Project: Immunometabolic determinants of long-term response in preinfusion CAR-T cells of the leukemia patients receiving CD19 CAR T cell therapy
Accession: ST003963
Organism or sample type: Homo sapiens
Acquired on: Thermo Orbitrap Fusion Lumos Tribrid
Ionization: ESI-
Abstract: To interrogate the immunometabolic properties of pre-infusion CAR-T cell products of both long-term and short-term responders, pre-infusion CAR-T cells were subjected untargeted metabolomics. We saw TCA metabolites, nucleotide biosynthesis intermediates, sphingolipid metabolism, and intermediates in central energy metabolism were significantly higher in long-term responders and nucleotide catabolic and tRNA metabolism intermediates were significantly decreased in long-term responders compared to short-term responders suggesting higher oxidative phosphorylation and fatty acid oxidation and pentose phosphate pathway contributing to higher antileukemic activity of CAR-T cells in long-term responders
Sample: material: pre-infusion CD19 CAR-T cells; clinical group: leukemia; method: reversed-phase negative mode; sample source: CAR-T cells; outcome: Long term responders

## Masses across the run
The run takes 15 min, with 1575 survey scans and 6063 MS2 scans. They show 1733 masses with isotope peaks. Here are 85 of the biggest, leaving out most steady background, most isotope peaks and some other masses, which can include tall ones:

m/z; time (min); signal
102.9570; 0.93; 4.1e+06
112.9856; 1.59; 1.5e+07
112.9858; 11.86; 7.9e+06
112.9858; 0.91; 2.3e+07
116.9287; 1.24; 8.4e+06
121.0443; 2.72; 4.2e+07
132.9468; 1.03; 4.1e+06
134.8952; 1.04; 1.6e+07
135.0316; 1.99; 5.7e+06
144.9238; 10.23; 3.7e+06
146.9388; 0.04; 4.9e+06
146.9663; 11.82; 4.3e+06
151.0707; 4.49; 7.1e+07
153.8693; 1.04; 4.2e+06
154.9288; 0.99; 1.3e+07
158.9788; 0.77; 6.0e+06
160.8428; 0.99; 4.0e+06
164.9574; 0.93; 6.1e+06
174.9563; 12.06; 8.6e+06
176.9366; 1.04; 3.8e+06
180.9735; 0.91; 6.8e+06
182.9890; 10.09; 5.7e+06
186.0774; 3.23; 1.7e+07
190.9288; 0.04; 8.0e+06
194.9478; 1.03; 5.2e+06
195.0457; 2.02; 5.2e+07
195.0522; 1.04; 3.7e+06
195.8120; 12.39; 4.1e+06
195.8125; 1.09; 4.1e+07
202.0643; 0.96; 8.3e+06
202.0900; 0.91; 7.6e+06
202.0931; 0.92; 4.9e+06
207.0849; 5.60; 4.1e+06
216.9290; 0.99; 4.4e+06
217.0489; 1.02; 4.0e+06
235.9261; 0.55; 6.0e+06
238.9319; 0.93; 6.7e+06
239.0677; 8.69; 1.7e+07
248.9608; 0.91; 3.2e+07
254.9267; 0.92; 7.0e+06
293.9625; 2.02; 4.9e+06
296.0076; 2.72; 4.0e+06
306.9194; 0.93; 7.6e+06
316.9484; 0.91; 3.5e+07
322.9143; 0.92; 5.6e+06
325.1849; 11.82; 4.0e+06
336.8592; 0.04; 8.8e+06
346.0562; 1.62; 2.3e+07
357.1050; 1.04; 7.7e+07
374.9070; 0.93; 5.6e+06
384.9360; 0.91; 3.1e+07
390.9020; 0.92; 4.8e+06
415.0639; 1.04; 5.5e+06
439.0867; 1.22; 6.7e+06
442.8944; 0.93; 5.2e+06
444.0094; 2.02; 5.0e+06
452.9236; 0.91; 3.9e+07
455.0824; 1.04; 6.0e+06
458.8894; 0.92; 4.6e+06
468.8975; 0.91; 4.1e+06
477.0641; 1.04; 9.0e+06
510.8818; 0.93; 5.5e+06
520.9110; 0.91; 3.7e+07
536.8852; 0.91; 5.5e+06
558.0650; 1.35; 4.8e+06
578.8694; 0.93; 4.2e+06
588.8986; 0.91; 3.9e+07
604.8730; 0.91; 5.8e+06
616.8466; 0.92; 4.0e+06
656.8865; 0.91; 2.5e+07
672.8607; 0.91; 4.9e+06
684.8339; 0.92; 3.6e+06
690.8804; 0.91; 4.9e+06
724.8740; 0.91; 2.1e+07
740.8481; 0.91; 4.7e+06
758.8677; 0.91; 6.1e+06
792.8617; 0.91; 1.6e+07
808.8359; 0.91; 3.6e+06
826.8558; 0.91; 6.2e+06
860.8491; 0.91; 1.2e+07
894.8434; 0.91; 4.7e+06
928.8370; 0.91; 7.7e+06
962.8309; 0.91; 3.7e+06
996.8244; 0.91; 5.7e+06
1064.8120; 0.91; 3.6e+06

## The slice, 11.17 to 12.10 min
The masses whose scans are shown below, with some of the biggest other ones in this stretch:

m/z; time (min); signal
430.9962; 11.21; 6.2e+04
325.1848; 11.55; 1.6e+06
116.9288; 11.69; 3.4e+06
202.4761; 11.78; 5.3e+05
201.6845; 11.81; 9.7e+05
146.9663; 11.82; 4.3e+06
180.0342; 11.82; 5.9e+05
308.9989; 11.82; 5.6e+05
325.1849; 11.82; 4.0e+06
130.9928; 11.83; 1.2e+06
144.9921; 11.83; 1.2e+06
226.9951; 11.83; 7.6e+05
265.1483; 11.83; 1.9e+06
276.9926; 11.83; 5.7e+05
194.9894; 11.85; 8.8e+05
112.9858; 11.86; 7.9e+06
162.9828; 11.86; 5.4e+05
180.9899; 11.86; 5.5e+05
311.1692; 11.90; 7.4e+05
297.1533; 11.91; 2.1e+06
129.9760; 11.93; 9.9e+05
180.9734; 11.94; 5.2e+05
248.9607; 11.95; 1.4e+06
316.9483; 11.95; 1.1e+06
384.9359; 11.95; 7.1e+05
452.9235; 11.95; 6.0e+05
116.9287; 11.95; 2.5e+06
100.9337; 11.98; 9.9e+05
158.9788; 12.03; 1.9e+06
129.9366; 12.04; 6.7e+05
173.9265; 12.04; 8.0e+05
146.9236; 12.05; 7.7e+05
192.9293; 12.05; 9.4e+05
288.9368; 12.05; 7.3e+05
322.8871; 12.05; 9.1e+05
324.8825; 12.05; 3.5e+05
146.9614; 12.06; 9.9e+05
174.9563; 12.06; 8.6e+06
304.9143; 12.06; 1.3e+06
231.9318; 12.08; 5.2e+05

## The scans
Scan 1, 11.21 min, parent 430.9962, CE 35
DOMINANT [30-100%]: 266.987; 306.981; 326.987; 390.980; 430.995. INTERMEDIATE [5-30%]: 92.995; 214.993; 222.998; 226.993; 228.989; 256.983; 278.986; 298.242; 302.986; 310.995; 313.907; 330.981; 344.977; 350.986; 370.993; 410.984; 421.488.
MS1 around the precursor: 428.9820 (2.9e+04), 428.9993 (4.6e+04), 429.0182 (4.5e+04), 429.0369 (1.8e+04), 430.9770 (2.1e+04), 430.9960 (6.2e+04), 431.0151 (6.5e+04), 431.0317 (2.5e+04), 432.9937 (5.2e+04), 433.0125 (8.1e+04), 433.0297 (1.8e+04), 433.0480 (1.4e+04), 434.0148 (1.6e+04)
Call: Tentative composition C17H8F5N2O2S2-. The spectrum may be mixed.
Fragment ions: 92.995 C3F3-; 310.995 C15H4F5S-; 430.995 C17H8F5N2O2S2- precursor

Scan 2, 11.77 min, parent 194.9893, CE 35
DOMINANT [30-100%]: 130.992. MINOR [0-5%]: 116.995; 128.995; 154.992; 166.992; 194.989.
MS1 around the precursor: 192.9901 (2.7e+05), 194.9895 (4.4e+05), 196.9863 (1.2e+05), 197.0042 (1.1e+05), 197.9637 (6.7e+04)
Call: Tentative composition C4HF6O2-.
Candidates for C4H2F6O2 [M-H]-, with the chance of each: 3,3,3-trifluoro-2-(trifluoromethyl)propanoic acid, O=C(O)C(C(F)(F)F)C(F)(F)F, p=0.28; something else, p=0.72
Fragment ions: 130.992 C3F5-; 194.989 C4HF6O2- precursor

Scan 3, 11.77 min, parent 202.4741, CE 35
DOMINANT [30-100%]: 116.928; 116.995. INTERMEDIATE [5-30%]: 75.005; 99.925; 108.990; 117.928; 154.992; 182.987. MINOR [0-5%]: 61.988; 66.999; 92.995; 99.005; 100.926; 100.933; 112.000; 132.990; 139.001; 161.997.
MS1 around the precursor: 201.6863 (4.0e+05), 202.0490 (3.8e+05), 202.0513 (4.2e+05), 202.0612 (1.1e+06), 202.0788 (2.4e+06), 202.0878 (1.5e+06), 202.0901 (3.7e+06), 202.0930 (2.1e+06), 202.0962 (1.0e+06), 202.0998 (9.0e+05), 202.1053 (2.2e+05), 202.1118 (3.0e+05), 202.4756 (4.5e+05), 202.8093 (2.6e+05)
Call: Likely multiply charged ion. Another ion of the same compound would help confirm this. The spectrum may be mixed.

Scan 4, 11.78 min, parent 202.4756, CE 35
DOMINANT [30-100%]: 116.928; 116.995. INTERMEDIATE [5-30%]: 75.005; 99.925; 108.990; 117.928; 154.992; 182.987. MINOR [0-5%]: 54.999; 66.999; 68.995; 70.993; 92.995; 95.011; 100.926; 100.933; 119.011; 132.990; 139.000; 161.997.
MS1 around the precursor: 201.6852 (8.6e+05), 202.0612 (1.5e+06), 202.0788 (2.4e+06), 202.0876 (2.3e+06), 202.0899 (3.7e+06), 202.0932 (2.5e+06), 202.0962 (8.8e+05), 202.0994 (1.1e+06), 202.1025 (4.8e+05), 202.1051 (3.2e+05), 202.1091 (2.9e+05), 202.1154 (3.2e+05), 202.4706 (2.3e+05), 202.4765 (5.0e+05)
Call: Likely multiply charged ion. Another ion of the same compound would help confirm this. The spectrum may be mixed.

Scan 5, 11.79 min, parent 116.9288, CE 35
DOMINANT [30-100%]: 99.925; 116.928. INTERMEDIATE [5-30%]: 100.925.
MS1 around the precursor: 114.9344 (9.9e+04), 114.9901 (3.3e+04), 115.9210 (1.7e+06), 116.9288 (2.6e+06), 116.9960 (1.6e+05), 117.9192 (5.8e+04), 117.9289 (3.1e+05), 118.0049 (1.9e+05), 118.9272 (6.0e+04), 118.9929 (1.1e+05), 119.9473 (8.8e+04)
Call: Likely inorganic or metal-containing ion. This scan alone may not settle the call.

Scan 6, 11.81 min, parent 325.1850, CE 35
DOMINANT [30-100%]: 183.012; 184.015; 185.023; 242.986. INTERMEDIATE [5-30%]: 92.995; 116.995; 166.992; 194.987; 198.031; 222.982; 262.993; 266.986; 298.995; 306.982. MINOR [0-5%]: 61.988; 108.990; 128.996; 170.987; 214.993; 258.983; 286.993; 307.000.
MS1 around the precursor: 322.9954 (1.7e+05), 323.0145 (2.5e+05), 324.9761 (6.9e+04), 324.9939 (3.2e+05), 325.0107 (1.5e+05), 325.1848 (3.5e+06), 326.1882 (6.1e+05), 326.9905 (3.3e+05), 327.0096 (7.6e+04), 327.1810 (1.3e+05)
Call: Ion C18H29O3S-, likely [M-H]- of C18H30O3S; structure open. Some main peaks are unassigned, so the spectrum may be mixed.

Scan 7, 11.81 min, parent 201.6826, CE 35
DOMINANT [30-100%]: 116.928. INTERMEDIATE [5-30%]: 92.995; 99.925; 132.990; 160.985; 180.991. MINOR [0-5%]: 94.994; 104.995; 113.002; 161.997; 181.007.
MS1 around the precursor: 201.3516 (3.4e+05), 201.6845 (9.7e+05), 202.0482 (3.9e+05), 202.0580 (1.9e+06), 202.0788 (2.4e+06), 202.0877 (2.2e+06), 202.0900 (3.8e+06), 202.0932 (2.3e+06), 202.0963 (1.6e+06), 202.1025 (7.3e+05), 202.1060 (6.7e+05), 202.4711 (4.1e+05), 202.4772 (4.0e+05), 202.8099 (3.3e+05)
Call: Likely inorganic or metal-containing ion. The spectrum may be mixed.

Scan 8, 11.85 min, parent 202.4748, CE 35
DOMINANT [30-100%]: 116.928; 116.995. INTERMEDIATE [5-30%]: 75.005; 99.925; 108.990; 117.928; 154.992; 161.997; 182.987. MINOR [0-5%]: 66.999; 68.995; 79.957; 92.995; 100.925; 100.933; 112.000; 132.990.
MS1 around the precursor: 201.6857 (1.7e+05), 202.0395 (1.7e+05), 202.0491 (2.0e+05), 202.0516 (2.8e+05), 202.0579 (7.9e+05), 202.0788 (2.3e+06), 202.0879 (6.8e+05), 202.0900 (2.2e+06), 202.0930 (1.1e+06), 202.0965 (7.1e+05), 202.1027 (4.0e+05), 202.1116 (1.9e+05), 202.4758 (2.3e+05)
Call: Likely multiply charged ion. Another ion of the same compound would help confirm this. The spectrum may be mixed.

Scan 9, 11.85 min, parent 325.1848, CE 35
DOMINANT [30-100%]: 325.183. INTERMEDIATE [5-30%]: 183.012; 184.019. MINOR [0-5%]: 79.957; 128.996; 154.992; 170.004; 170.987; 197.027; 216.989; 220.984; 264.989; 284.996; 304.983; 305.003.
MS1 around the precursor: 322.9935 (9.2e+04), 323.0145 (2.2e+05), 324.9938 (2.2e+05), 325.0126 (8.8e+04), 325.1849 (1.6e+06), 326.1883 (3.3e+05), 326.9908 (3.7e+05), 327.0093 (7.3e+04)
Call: [M-H]- of C18H30O3S; a weak lead is 4-dodecan-6-ylbenzenesulfonic acid, CCCCCCC(CCCCC)c1ccc(S(=O)(=O)O)cc1 or something close to it. Class: Benzene and substituted derivatives.
Fragment ions: 183.012 C8H7O3S-; 184.019 C8H8O3S-•; 197.027 C9H9O3S-; 325.183 C18H29O3S- precursor

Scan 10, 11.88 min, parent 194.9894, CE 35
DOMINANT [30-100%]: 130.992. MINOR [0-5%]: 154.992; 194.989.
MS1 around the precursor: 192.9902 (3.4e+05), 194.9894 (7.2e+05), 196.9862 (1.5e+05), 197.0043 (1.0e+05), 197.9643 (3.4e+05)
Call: Tentative composition C4HF6O2-.
Candidates for C4H2F6O2 [M-H]-, with the chance of each: 3,3,3-trifluoro-2-(trifluoromethyl)propanoic acid, O=C(O)C(C(F)(F)F)C(F)(F)F, p=0.28; something else, p=0.72
Fragment ions: 130.992 C3F5-; 194.989 C4HF6O2- precursor

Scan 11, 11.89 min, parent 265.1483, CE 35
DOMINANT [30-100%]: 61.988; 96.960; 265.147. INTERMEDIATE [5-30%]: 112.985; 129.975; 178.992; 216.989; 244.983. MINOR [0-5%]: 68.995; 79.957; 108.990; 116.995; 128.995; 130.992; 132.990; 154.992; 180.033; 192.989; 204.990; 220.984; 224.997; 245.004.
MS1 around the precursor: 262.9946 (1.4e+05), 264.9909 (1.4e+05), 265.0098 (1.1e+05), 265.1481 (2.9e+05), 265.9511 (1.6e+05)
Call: Composition C12H25O4S-; not identified further. Class: Organic sulfuric acids and derivatives. This scan alone may not settle the call.
Fragment ions: 96.960 HO4S-; 265.147 C12H25O4S- precursor

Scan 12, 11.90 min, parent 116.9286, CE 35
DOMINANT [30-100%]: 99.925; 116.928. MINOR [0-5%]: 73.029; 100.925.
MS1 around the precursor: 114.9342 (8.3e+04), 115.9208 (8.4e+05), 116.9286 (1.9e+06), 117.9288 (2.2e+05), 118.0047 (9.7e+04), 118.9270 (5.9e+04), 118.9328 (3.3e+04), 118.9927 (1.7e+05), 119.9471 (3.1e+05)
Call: Likely inorganic or metal-containing ion. This scan alone may not settle the call.

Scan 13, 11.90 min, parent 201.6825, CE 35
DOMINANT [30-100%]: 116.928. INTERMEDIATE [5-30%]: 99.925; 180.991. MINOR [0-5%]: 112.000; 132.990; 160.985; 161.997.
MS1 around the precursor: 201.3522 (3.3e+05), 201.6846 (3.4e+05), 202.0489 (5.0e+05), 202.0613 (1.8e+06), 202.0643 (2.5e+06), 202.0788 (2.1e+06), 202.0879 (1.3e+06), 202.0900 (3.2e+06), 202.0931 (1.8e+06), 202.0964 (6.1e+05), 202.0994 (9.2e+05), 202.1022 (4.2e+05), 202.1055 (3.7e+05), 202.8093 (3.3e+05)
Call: Likely inorganic or metal-containing ion. The spectrum may be mixed.

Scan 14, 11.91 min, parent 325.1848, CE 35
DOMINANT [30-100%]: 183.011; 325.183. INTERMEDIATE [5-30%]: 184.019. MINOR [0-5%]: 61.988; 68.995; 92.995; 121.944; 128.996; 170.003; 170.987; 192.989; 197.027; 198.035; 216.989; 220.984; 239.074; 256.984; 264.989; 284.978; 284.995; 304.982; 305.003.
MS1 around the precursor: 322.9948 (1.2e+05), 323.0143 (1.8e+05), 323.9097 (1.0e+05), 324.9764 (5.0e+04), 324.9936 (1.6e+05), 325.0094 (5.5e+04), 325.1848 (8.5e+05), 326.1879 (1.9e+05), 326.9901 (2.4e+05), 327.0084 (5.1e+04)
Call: Ion C18H29O3S-, likely [M-H]- of C18H30O3S; structure open. This scan alone may not settle the call.
Candidates for C18H30O3S [M-H]-, with the chance of each: 4-dodecan-2-ylbenzenesulfonic acid, CCCCCCCCCCC(C)c1ccc(S(=O)(=O)O)cc1, p=0.27; 4-dodecan-3-ylbenzenesulfonic acid, CCCCCCCCCC(CC)c1ccc(S(=O)(=O)O)cc1, p=0.09; Dodecylbenzenesulfonic acid, CCCCCCCCCCCCc1ccc(S(=O)(=O)O)cc1, p=0.03; something else, p=0.61
Fragment ions: 183.011 C8H7O3S-; 184.019 C8H8O3S-•; 197.027 C9H9O3S-; 325.183 C18H29O3S- precursor

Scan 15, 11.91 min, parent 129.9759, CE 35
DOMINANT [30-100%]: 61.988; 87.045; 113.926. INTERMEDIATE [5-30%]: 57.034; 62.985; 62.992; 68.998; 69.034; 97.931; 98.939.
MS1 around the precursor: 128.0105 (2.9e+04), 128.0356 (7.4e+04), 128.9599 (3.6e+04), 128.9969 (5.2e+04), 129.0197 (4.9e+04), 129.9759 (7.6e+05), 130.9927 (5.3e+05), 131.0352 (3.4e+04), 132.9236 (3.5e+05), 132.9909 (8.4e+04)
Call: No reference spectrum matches. No confident formula.

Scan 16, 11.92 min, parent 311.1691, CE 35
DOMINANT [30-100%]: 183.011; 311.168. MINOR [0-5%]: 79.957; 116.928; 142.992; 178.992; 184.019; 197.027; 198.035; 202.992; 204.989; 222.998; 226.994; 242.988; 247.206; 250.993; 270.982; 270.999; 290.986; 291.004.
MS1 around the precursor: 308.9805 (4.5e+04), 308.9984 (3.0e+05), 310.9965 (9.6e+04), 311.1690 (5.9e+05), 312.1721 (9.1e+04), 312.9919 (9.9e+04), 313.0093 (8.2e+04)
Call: Ion C17H27O3S-, likely [M-H]- of C17H28O3S; structure open. Class: Benzene and substituted derivatives.
Candidates for C17H28O3S [M-H]-, with the chance of each: 4-undecan-2-ylbenzenesulfonic acid, CCCCCCCCCC(C)c1ccc(S(=O)(=O)O)cc1, p=0.19; something else, p=0.81
Fragment ions: 183.011 C8H7O3S-; 184.019 C8H8O3S-•; 197.027 C9H9O3S-; 311.168 C17H27O3S- precursor

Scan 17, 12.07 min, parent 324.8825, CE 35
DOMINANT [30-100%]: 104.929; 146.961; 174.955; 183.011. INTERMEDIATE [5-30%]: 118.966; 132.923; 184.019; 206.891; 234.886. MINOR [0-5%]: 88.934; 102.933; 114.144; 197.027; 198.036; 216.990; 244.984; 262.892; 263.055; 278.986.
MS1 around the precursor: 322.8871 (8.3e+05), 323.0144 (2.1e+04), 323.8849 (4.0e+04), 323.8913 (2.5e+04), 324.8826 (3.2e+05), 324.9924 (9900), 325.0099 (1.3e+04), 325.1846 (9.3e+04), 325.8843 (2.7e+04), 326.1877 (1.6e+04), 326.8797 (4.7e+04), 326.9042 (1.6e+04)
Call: Likely inorganic or metal-containing ion.

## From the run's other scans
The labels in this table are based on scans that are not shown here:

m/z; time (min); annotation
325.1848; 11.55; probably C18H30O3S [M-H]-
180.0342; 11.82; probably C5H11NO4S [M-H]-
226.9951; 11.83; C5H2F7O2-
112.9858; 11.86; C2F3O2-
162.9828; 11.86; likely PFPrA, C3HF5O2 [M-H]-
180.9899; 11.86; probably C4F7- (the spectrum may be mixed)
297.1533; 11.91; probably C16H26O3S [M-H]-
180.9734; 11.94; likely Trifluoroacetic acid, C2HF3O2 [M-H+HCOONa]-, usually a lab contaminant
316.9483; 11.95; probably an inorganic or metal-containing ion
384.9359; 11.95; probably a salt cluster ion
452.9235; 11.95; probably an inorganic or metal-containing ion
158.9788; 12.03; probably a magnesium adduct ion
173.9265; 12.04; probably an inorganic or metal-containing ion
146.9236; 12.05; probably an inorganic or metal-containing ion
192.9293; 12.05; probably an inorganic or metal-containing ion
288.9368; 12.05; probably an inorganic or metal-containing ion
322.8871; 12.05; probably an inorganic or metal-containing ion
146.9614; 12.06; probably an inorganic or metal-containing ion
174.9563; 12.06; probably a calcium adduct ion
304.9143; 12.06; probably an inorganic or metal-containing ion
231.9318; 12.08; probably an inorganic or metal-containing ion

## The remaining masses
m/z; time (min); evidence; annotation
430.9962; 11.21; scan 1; tentatively C17H8F5N2O2S2- (the spectrum may be mixed)
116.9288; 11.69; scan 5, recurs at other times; probably an inorganic or metal-containing ion (perhaps background, or a peak's tail)
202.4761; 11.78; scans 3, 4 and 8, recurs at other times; probably a multiply charged ion (perhaps background, or a peak's tail)
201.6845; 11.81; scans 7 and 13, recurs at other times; probably an inorganic or metal-containing ion (perhaps background, or a peak's tail)
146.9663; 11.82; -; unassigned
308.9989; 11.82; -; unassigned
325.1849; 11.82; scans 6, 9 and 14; tentatively 4-dodecan-6-ylbenzenesulfonic acid or an isomer, C18H30O3S [M-H]-, usually a lab contaminant
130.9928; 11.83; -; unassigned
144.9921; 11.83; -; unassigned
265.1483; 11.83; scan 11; probably C12H25O4S-
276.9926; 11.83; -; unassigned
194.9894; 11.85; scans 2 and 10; tentatively C4HF6O2-
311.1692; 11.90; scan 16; probably C17H28O3S [M-H]-
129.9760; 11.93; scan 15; unassigned
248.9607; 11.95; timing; probably [2M+Na-2H]- of the molecule that gives 180.9734 (likely Trifluoroacetic acid), usually a lab contaminant
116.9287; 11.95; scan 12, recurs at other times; probably an inorganic or metal-containing ion (perhaps background, or a peak's tail)
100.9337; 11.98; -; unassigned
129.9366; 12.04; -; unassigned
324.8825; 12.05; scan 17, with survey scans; probably an isotope peak of 322.8871

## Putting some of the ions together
- At 11.94 min, 2 masses probably come from one molecule, likely Trifluoroacetic acid (C2HF3O2), usually a lab contaminant: 180.9734 [M-H+HCOONa]- and 248.9607 [2M+Na-2H]-.